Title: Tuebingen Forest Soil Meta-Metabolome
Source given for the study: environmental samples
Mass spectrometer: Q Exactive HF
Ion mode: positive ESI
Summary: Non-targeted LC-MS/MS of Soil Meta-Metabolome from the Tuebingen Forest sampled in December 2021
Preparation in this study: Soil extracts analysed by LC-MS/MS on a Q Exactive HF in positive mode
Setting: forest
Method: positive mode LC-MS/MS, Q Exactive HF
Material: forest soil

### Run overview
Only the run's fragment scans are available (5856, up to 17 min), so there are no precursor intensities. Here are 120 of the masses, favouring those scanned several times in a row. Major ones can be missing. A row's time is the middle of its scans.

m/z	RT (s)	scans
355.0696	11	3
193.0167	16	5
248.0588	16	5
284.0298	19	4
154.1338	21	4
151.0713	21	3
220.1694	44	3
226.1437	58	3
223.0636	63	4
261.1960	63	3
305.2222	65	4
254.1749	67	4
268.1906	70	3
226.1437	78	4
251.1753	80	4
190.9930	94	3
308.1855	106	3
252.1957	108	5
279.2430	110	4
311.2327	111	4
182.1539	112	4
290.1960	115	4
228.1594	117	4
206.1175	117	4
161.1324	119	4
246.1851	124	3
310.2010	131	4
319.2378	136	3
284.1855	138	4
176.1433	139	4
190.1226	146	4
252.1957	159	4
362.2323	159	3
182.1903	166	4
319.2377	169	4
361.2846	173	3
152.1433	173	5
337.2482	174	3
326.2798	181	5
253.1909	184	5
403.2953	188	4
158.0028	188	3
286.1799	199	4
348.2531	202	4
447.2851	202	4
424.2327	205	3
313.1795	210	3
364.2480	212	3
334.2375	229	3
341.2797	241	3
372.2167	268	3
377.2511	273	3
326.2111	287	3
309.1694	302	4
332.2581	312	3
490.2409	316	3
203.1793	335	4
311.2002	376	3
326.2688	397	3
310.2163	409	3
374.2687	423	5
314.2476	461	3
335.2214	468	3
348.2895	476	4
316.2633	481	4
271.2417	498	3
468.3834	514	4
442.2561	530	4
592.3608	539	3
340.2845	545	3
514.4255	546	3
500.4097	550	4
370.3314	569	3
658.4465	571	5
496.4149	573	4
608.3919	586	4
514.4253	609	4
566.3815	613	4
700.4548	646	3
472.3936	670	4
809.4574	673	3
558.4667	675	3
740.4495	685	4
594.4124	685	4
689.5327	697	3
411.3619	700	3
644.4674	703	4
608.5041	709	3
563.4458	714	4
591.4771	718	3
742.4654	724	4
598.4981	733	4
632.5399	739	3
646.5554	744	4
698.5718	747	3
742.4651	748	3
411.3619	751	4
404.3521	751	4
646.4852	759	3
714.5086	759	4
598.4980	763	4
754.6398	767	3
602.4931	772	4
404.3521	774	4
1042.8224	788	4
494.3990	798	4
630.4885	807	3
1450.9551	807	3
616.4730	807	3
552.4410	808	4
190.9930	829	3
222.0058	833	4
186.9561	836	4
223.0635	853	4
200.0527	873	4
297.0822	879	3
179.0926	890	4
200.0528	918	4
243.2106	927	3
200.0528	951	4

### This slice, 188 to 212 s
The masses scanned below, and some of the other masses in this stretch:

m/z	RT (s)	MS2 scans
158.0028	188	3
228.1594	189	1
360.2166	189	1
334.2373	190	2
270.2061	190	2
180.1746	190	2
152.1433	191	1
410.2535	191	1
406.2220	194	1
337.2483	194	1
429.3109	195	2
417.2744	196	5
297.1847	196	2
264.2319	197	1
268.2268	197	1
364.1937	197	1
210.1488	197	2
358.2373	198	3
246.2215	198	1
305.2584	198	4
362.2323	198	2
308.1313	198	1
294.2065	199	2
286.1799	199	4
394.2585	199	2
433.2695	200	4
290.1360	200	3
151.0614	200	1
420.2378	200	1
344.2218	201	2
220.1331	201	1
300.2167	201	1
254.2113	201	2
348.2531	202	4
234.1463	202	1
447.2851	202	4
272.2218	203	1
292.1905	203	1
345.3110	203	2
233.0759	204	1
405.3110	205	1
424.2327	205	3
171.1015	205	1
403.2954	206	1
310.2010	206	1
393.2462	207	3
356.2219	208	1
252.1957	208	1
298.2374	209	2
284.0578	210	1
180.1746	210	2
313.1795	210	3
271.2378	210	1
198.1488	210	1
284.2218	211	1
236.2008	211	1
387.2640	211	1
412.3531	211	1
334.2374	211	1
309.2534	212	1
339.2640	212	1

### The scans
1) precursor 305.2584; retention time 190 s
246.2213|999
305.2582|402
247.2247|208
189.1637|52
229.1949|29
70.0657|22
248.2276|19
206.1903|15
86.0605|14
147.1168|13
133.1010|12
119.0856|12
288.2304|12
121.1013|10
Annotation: Likely formula C19H32N2O ([M+H]+, ion C19H33N2O+).
Fragment ions:
305.2582 = precursor
246.2213 = C17H28N+ (C2H5NO lost)
189.1637 = C14H21+

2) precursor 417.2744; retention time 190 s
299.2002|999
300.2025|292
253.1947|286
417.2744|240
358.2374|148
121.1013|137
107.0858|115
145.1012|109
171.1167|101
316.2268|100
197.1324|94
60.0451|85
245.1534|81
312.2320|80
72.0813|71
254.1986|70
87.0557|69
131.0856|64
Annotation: Composition C24H37N2O4+; not identified further. Another ion of the same compound would help confirm this.
Fragment ions:
417.2744 = precursor
358.2374 = C22H32NO3+ (C2H5NO lost)
316.2268 = C20H30NO2+
312.2320 = C21H30NO+
299.2002 = C20H27O2+
253.1947 = C19H25+
245.1534 = C16H21O2+
197.1324 = C15H17+
107.0858 = C8H11+
87.0557 = C3H7N2O+
72.0813 = C4H10N+
60.0451 = C2H6NO+

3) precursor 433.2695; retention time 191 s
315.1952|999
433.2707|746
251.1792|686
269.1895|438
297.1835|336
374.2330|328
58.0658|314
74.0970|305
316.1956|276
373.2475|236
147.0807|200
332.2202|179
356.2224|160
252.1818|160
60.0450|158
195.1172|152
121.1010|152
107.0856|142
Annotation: Ion formula probably C24H37N2O5+. Another ion of the same compound would help confirm this.
Fragment ions:
433.2707 = precursor
374.2330 = C22H32NO4+ (C2H5NO lost)
356.2224 = C22H30NO3+ (C2H7NO2 lost)
315.1952 = C20H27O3+
269.1895 = C19H25O+
251.1792 = C19H23+
195.1172 = C15H15+
147.0807 = C10H11O+
107.0856 = C8H11+
74.0970 = C4H12N+
60.0450 = C2H6NO+
58.0658 = C3H8N+

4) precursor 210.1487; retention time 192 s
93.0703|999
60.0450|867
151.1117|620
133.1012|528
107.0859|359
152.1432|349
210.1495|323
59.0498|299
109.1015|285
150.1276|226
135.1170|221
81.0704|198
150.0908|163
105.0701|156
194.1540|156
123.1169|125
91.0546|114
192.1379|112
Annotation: Composition C12H20NO2+; not identified further.
Fragment ions:
210.1495 = precursor
192.1379 = C12H18NO+ (H2O lost)
152.1432 = C10H18N+ (C2H2O2 lost)
151.1117 = C10H15O+ (C2H5NO lost)
150.1276 = C10H16N+ (C2H4O2 lost)
150.0908 = C9H12NO+ (C3H8O lost)
109.1015 = C8H13+
107.0859 = C8H11+
105.0701 = C8H9+
93.0703 = C7H9+
91.0546 = C7H7+
81.0704 = C6H9+
60.0450 = C2H6NO+
59.0498 = C3H7O+

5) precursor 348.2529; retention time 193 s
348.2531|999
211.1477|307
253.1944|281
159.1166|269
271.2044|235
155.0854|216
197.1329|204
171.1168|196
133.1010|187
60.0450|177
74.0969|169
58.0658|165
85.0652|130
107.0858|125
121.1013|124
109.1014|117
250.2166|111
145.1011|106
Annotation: Composition C21H34NO3+; not identified further.
Fragment ions:
348.2531 = precursor
253.1944 = C19H25+
250.2166 = C16H28NO+ (C5H6O2 lost)
155.0854 = C12H11+
109.1014 = C8H13+
107.0858 = C8H11+
85.0652 = C5H9O+
74.0969 = C4H12N+
60.0450 = C2H6NO+
58.0658 = C3H8N+

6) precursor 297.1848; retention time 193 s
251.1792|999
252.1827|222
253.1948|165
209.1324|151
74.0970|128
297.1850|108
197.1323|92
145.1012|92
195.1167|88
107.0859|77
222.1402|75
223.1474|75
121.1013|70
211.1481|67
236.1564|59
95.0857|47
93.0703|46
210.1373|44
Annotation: Composition C20H25O2+; not identified further.
Fragment ions:
297.1850 = precursor
253.1948 = C19H25+ (CO2 lost)
251.1792 = C19H23+ (CH2O2 lost)
223.1474 = C17H19+ (C3H6O2 lost)
211.1481 = C16H19+ (C4H6O2 lost)
209.1324 = C16H17+ (C4H8O2 lost)
197.1323 = C15H17+
195.1167 = C15H15+
107.0859 = C8H11+
95.0857 = C7H11+
93.0703 = C7H9+

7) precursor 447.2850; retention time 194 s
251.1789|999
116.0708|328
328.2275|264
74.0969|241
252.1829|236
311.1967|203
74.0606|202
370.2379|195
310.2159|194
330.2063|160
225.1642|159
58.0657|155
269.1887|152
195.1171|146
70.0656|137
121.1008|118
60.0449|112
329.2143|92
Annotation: Fragments with one fitting formula: 116.0708 C5H10NO2+, 74.0969 C4H12N+, 74.0606 C3H8NO+, 70.0656 C4H8N+, 60.0449 C2H6NO+. No confident formula. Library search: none.

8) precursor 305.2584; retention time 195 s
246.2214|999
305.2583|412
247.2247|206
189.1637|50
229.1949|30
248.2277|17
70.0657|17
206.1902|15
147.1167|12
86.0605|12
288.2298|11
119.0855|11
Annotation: Likely formula C19H32N2O ([M+H]+, ion C19H33N2O+).
Fragment ions:
305.2583 = precursor
246.2214 = C17H28N+ (C2H5NO lost)
189.1637 = C14H21+

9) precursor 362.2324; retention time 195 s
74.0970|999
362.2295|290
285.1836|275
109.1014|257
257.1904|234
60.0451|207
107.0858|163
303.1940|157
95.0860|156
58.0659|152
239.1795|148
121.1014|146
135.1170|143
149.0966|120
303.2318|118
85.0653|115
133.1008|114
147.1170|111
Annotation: Composition C21H32NO4+; not identified further.
Fragment ions:
362.2295 = precursor
303.2318 = C20H31O2+ (CHNO2 lost)
257.1904 = C18H25O+
239.1795 = C18H23+
149.0966 = C10H13O+
109.1014 = C8H13+
107.0858 = C8H11+
95.0860 = C7H11+
85.0653 = C5H9O+

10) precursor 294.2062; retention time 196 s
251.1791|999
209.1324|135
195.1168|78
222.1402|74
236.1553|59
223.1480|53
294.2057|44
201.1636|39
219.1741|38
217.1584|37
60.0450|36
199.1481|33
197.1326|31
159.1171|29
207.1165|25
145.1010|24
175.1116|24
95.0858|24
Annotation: Ion formula probably C17H28NO3+. Much of the strong signal is not assigned to this ion.

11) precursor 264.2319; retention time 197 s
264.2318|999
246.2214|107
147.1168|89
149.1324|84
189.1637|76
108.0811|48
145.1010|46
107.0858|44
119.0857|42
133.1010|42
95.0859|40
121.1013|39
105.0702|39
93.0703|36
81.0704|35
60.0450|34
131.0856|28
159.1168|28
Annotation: Composition C17H30NO+; not identified further.
Fragment ions:
264.2318 = precursor
246.2214 = C17H28N+ (H2O lost)
189.1637 = C14H21+ (C3H9NO lost)
119.0857 = C9H11+
108.0811 = C7H10N+
107.0858 = C8H11+
105.0702 = C8H9+
95.0859 = C7H11+
93.0703 = C7H9+
81.0704 = C6H9+
60.0450 = C2H6NO+

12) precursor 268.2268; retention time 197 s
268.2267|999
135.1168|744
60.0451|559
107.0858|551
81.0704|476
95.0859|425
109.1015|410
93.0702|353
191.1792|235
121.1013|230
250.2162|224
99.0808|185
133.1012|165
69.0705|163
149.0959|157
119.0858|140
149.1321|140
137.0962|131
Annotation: Composition C16H30NO2+; not identified further.
Fragment ions:
268.2267 = precursor
250.2162 = C16H28NO+ (H2O lost)
191.1792 = C14H23+ (C2H7NO2 lost)
137.0962 = C9H13O+
119.0858 = C9H11+
109.1015 = C8H13+
107.0858 = C8H11+
99.0808 = C6H11O+
95.0859 = C7H11+
93.0702 = C7H9+
81.0704 = C6H9+
69.0705 = C5H9+

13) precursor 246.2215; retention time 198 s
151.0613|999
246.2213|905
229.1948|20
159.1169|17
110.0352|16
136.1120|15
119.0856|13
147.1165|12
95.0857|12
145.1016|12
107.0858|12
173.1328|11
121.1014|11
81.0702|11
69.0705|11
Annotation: Ion formula probably C17H28N+. Much of the strong signal is not assigned to this ion.

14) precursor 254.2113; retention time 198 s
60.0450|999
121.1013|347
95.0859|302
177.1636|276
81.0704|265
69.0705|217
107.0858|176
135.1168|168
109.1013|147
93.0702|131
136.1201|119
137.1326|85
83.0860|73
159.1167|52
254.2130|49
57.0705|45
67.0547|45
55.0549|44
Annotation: Composition C15H28NO2+; not identified further.
Fragment ions:
254.2130 = precursor
177.1636 = C13H21+ (C2H7NO2 lost)
137.1326 = C10H17+
109.1013 = C8H13+
107.0858 = C8H11+
95.0859 = C7H11+
93.0702 = C7H9+
83.0860 = C6H11+
81.0704 = C6H9+
69.0705 = C5H9+
67.0547 = C5H7+
60.0450 = C2H6NO+
57.0705 = C4H9+
55.0549 = C4H7+

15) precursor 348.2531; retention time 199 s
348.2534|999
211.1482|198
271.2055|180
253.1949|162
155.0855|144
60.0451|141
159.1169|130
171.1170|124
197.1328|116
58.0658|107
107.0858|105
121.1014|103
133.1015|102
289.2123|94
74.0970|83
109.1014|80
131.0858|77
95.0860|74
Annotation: Composition C21H34NO3+; not identified further.
Fragment ions:
348.2534 = precursor
271.2055 = C19H27O+ (C2H7NO2 lost)
253.1949 = C19H25+
155.0855 = C12H11+
109.1014 = C8H13+
107.0858 = C8H11+
95.0860 = C7H11+
74.0970 = C4H12N+
60.0451 = C2H6NO+
58.0658 = C3H8N+

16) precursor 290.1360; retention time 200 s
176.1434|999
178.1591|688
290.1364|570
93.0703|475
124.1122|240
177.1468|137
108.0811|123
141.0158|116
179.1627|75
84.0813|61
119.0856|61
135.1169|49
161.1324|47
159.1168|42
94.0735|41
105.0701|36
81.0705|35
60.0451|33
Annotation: Fragments with one fitting formula: 124.1122 C8H14N+, 119.0856 C9H11+, 108.0811 C7H10N+, 93.0703 C7H9+, 84.0813 C5H10N+. Tentative formulas, best first: C14H21NNaO4+, score 0.09. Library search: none.

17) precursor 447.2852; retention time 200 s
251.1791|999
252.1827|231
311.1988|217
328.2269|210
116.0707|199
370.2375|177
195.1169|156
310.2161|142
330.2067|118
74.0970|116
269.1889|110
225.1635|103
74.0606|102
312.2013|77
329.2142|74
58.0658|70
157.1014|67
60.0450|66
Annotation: Level 4: C25H38N2O5 | [M+H]+.
Fragment ions:
370.2375 = C23H32NO3+ (C2H7NO2 lost)
330.2067 = C20H28NO3+
328.2269 = C21H30NO2+
310.2161 = C21H28NO+
251.1791 = C19H23+
225.1635 = C17H21+
195.1169 = C15H15+
116.0707 = C5H10NO2+
74.0970 = C4H12N+
74.0606 = C3H8NO+
60.0450 = C2H6NO+
58.0658 = C3H8N+

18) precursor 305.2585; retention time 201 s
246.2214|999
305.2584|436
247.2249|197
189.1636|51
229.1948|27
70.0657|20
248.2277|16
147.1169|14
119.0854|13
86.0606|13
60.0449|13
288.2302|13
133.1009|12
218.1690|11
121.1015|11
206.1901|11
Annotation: Likely formula C19H32N2O ([M+H]+, ion C19H33N2O+).
Fragment ions:
305.2584 = precursor
246.2214 = C17H28N+ (C2H5NO lost)
189.1636 = C14H21+

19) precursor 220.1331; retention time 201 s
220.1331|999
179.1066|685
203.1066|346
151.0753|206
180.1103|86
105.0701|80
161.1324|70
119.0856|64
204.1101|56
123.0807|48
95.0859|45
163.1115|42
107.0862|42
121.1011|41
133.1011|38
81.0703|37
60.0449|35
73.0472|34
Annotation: Composition C13H18NO2+; not identified further.
Fragment ions:
220.1331 = precursor
203.1066 = C13H15O2+ (NH3 lost)
179.1066 = C11H15O2+ (C2H3N lost)
163.1115 = C11H15O+ (C2H3NO lost)
151.0753 = C9H11O2+ (C4H7N lost)
123.0807 = C8H11O+ (C5H7NO lost)
119.0856 = C9H11+
107.0862 = C8H11+
105.0701 = C8H9+
95.0859 = C7H11+
81.0703 = C6H9+
60.0449 = C2H6NO+

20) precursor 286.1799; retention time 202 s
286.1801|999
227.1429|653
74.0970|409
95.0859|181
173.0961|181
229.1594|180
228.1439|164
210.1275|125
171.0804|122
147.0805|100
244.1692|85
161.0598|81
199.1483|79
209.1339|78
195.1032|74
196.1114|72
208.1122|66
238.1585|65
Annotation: Likely formula C18H23NO2 ([M+H]+, ion C18H24NO2+).
Fragment ions:
286.1801 = precursor
244.1692 = C16H22NO+ (C2H2O lost)
238.1585 = C17H20N+ (CH4O2 lost)
229.1594 = C16H21O+ (C2H3NO lost)
227.1429 = C16H19O+ (C2H5NO lost)
210.1275 = C15H16N+ (C3H8O2 lost)
208.1122 = C15H14N+
199.1483 = C15H19+ (C3H5NO2 lost)
196.1114 = C14H14N+ (C4H10O2 lost)
173.0961 = C12H13O+
171.0804 = C12H11O+
161.0598 = C10H9O2+
147.0805 = C10H11O+
95.0859 = C7H11+
74.0970 = C4H12N+

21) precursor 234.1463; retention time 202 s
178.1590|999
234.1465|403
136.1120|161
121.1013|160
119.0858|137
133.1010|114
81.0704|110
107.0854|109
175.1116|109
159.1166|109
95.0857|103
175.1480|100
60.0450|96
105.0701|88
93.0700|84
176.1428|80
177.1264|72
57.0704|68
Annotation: Composition C12H21NNaO2+; not identified further. Another ion of the same compound would help confirm this.
Fragment ions:
234.1465 = precursor
176.1428 = C12H18N+
175.1116 = C12H15O+
136.1120 = C9H14N+ (C3H7NaO2 lost)
119.0858 = C9H11+
107.0854 = C8H11+
105.0701 = C8H9+
95.0857 = C7H11+
93.0700 = C7H9+
81.0704 = C6H9+
60.0450 = C2H6NO+
57.0704 = C4H9+

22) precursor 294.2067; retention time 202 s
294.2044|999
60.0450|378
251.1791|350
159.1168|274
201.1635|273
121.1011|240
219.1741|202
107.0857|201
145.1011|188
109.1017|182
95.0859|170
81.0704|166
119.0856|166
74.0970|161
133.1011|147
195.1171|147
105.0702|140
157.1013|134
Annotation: Losses from the precursor: C2H5NO2 to 219.1741. Fragments with one fitting formula: 119.0856 C9H11+, 109.1017 C8H13+, 107.0857 C8H11+, 105.0702 C8H9+, 95.0859 C7H11+, 81.0704 C6H9+. No confident formula. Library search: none.

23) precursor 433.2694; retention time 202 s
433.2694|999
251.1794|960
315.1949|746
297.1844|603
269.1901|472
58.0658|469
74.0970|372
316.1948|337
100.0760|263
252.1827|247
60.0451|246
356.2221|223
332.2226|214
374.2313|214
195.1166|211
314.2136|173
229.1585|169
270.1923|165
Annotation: Ion formula probably C24H37N2O5+. Another ion of the same compound would help confirm this.
Fragment ions:
433.2694 = precursor
356.2221 = C22H30NO3+ (C2H7NO2 lost)
332.2226 = C20H30NO3+
315.1949 = C20H27O3+
297.1844 = C20H25O2+
269.1901 = C19H25O+
251.1794 = C19H23+
229.1585 = C16H21O+
195.1166 = C15H15+
100.0760 = C5H10NO+
74.0970 = C4H12N+
60.0451 = C2H6NO+
58.0658 = C3H8N+

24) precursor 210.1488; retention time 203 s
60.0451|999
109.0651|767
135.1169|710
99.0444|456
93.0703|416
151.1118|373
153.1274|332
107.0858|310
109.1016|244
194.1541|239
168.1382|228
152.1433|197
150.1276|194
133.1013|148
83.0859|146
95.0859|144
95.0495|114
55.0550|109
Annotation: Composition C12H20NO2+; not identified further.
Fragment ions:
168.1382 = C10H18NO+ (C2H2O lost)
153.1274 = C10H17O+ (C2H3NO lost)
152.1433 = C10H18N+ (C2H2O2 lost)
151.1118 = C10H15O+ (C2H5NO lost)
150.1276 = C10H16N+ (C2H4O2 lost)
109.1016 = C8H13+
109.0651 = C7H9O+
107.0858 = C8H11+
99.0444 = C5H7O2+
95.0859 = C7H11+
95.0495 = C6H7O+
93.0703 = C7H9+
83.0859 = C6H11+
60.0451 = C2H6NO+
55.0550 = C4H7+

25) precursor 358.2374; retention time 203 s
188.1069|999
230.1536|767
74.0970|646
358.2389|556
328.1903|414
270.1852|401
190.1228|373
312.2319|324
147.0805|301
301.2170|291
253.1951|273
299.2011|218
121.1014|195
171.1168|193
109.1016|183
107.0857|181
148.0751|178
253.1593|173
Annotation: Likely formula C22H31NO3 ([M+H]+, ion C22H32NO3+). Likely class: Prenol lipids.
Structure candidates for C22H31NO3 [M+H]+, most likely first:
CC(=O)Nc1cc2c(cc1C(C)C)CCC1C(C)(C(=O)O)CCCC21C 0.29
not listed 0.71
Fragment ions:
358.2389 = precursor
328.1903 = C20H26NO3+ (C2H6 lost)
312.2319 = C21H30NO+ (CH2O2 lost)
301.2170 = C20H29O2+ (C2H3NO lost)
299.2011 = C20H27O2+ (C2H5NO lost)
270.1852 = C18H24NO+ (C4H8O2 lost)
253.1951 = C19H25+
253.1593 = C18H21O+
230.1536 = C15H20NO+
190.1228 = C12H16NO+
188.1069 = C12H14NO+
148.0751 = C9H10NO+
147.0805 = C10H11O+
109.1016 = C8H13+
107.0857 = C8H11+
74.0970 = C4H12N+

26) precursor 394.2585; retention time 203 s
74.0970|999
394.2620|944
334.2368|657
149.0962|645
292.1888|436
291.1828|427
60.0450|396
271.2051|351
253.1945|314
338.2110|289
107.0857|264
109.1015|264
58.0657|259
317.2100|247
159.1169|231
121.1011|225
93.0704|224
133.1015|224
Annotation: Fragments with one fitting formula: 149.0962 C10H13O+, 109.1015 C8H13+, 107.0857 C8H11+, 93.0704 C7H9+. No confident formula. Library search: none.

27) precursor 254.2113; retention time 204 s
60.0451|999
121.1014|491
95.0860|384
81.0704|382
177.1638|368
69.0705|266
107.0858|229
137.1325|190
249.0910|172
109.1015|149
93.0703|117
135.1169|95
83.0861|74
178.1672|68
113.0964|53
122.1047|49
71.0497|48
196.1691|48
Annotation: Composition C15H28NO2+; not identified further.
Fragment ions:
196.1691 = C12H22NO+ (C3H6O lost)
177.1638 = C13H21+ (C2H7NO2 lost)
137.1325 = C10H17+
113.0964 = C7H13O+
109.1015 = C8H13+
107.0858 = C8H11+
95.0860 = C7H11+
93.0703 = C7H9+
83.0861 = C6H11+
81.0704 = C6H9+
71.0497 = C4H7O+
69.0705 = C5H9+
60.0451 = C2H6NO+

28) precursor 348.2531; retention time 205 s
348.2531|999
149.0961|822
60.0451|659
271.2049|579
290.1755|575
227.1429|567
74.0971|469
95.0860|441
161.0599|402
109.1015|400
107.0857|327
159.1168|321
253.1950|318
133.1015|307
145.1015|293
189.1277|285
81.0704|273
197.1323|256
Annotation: Composition C21H34NO3+; not identified further.
Fragment ions:
348.2531 = precursor
290.1755 = C17H24NO3+ (C4H10 lost)
271.2049 = C19H27O+ (C2H7NO2 lost)
253.1950 = C19H25+
189.1277 = C13H17O+
161.0599 = C10H9O2+
149.0961 = C10H13O+
109.1015 = C8H13+
107.0857 = C8H11+
95.0860 = C7H11+
81.0704 = C6H9+

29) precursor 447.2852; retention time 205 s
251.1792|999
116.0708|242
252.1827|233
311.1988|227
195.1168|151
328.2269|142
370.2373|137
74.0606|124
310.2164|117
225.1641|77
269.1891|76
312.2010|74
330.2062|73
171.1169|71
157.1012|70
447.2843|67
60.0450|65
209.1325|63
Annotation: Best formula C25H38N2O5 as [M+H]+; not identified further.
Fragment ions:
447.2843 = precursor
370.2373 = C23H32NO3+ (C2H7NO2 lost)
330.2062 = C20H28NO3+
328.2269 = C21H30NO2+
310.2164 = C21H28NO+
251.1792 = C19H23+
225.1641 = C17H21+
209.1325 = C16H17+
195.1168 = C15H15+
116.0708 = C5H10NO2+
74.0606 = C3H8NO+
60.0450 = C2H6NO+

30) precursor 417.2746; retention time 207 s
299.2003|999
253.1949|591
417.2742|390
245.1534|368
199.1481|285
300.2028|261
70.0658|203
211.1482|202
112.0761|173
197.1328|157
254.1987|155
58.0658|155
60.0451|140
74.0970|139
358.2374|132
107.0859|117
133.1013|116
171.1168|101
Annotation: Composition C24H37N2O4+; not identified further. Another ion of the same compound would help confirm this.
Fragment ions:
417.2742 = precursor
358.2374 = C22H32NO3+ (C2H5NO lost)
299.2003 = C20H27O2+
253.1949 = C19H25+
245.1534 = C16H21O2+
211.1482 = C16H19+
199.1481 = C15H19+
197.1328 = C15H17+
112.0761 = C6H10NO+
107.0859 = C8H11+
74.0970 = C4H12N+
70.0658 = C4H8N+
60.0451 = C2H6NO+
58.0658 = C3H8N+

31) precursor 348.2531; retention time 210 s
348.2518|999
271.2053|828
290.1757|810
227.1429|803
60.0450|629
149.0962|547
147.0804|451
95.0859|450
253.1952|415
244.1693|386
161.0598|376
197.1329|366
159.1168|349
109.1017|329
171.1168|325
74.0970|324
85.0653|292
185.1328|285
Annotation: Composition C21H34NO3+; not identified further.
Fragment ions:
348.2518 = precursor
290.1757 = C17H24NO3+ (C4H10 lost)
271.2053 = C19H27O+ (C2H7NO2 lost)
253.1952 = C19H25+
244.1693 = C16H22NO+
161.0598 = C10H9O2+
149.0962 = C10H13O+
147.0804 = C10H11O+
109.1017 = C8H13+
95.0859 = C7H11+
85.0653 = C5H9O+

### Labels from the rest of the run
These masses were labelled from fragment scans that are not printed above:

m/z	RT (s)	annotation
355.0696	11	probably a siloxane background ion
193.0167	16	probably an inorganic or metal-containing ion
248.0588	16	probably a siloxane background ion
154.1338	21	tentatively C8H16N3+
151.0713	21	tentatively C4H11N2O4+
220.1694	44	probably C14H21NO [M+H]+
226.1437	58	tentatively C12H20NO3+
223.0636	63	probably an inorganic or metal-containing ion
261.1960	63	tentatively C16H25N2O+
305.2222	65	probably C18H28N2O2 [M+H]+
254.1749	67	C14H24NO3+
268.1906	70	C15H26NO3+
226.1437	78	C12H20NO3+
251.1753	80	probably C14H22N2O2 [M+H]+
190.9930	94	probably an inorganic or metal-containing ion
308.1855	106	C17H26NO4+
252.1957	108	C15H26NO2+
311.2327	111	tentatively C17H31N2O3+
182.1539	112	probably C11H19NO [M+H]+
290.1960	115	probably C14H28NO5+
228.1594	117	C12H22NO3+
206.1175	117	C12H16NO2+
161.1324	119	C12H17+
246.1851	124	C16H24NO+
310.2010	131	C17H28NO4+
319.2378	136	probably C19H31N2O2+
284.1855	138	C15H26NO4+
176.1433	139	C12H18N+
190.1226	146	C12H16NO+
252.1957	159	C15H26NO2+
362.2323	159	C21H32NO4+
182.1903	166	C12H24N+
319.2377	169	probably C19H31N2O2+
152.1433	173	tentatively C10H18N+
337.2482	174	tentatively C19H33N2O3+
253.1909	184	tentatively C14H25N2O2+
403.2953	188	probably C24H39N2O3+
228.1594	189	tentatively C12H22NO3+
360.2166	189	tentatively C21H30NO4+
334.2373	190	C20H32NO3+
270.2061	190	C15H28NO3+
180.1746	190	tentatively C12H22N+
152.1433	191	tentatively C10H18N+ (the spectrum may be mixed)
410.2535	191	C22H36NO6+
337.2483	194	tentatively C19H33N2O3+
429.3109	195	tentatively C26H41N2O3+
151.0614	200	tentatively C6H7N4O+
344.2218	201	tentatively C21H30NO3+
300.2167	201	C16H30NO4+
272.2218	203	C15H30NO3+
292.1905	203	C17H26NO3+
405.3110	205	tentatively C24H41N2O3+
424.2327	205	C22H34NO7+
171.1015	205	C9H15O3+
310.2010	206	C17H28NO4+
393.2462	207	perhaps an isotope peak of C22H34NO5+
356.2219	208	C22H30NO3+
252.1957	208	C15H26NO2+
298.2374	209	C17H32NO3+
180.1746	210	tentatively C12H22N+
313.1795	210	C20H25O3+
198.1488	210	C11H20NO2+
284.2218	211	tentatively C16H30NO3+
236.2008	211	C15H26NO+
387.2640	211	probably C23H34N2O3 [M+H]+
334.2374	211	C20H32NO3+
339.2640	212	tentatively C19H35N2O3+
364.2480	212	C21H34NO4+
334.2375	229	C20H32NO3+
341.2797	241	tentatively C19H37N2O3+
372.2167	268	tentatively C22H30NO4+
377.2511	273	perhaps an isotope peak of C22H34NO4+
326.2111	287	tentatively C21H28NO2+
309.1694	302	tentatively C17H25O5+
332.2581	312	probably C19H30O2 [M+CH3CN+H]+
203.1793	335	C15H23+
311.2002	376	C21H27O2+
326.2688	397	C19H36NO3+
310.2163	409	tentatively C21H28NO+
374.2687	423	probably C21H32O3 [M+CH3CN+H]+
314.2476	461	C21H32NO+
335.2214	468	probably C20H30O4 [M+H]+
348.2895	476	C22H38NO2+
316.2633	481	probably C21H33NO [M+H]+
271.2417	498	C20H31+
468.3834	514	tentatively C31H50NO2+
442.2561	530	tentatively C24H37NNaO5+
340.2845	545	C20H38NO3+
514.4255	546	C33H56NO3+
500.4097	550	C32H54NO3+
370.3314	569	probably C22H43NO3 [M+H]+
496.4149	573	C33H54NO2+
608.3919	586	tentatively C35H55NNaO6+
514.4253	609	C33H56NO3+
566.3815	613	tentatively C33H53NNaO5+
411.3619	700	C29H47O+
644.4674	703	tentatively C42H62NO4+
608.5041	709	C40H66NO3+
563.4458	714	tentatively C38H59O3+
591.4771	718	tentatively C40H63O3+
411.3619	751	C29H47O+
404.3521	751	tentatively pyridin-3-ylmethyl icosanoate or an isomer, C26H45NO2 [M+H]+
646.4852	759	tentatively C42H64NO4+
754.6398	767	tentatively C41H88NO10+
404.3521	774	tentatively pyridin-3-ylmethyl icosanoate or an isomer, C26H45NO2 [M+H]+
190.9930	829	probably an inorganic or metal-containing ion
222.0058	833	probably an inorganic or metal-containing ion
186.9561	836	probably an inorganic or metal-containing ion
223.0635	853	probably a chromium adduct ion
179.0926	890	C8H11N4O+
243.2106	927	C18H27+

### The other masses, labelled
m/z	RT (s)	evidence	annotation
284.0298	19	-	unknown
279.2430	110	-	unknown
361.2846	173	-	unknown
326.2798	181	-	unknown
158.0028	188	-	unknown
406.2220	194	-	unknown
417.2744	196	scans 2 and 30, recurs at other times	probably C24H37N2O4+ (perhaps background, or a peak's tail)
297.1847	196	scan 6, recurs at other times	C20H25O2+ (perhaps background, or a peak's tail)
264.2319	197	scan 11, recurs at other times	C17H30NO+ (perhaps background, or a peak's tail)
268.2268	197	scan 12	C16H30NO2+
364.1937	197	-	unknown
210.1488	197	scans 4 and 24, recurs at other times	C12H20NO2+ (perhaps background, or a peak's tail)
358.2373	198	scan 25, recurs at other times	probably C22H31NO3 [M+H]+ (perhaps background, or a peak's tail)
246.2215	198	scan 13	tentatively C17H28N+ (the spectrum may be mixed)
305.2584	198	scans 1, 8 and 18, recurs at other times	probably C19H32N2O [M+H]+ (perhaps background, or a peak's tail)
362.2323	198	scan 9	C21H32NO4+
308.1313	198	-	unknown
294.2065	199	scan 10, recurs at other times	tentatively C17H28NO3+ (the spectrum may be mixed) (perhaps background, or a peak's tail)
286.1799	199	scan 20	probably C18H23NO2 [M+H]+
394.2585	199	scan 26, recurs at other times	unknown (perhaps background, or a peak's tail)
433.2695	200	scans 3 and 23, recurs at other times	tentatively C24H37N2O5+ (perhaps background, or a peak's tail)
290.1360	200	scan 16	unknown
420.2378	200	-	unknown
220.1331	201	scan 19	C13H18NO2+
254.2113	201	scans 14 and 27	C15H28NO2+
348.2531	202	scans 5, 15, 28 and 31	C21H34NO3+
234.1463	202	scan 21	probably C12H21NNaO2+
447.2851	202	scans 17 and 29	probably C25H38N2O5 [M+H]+
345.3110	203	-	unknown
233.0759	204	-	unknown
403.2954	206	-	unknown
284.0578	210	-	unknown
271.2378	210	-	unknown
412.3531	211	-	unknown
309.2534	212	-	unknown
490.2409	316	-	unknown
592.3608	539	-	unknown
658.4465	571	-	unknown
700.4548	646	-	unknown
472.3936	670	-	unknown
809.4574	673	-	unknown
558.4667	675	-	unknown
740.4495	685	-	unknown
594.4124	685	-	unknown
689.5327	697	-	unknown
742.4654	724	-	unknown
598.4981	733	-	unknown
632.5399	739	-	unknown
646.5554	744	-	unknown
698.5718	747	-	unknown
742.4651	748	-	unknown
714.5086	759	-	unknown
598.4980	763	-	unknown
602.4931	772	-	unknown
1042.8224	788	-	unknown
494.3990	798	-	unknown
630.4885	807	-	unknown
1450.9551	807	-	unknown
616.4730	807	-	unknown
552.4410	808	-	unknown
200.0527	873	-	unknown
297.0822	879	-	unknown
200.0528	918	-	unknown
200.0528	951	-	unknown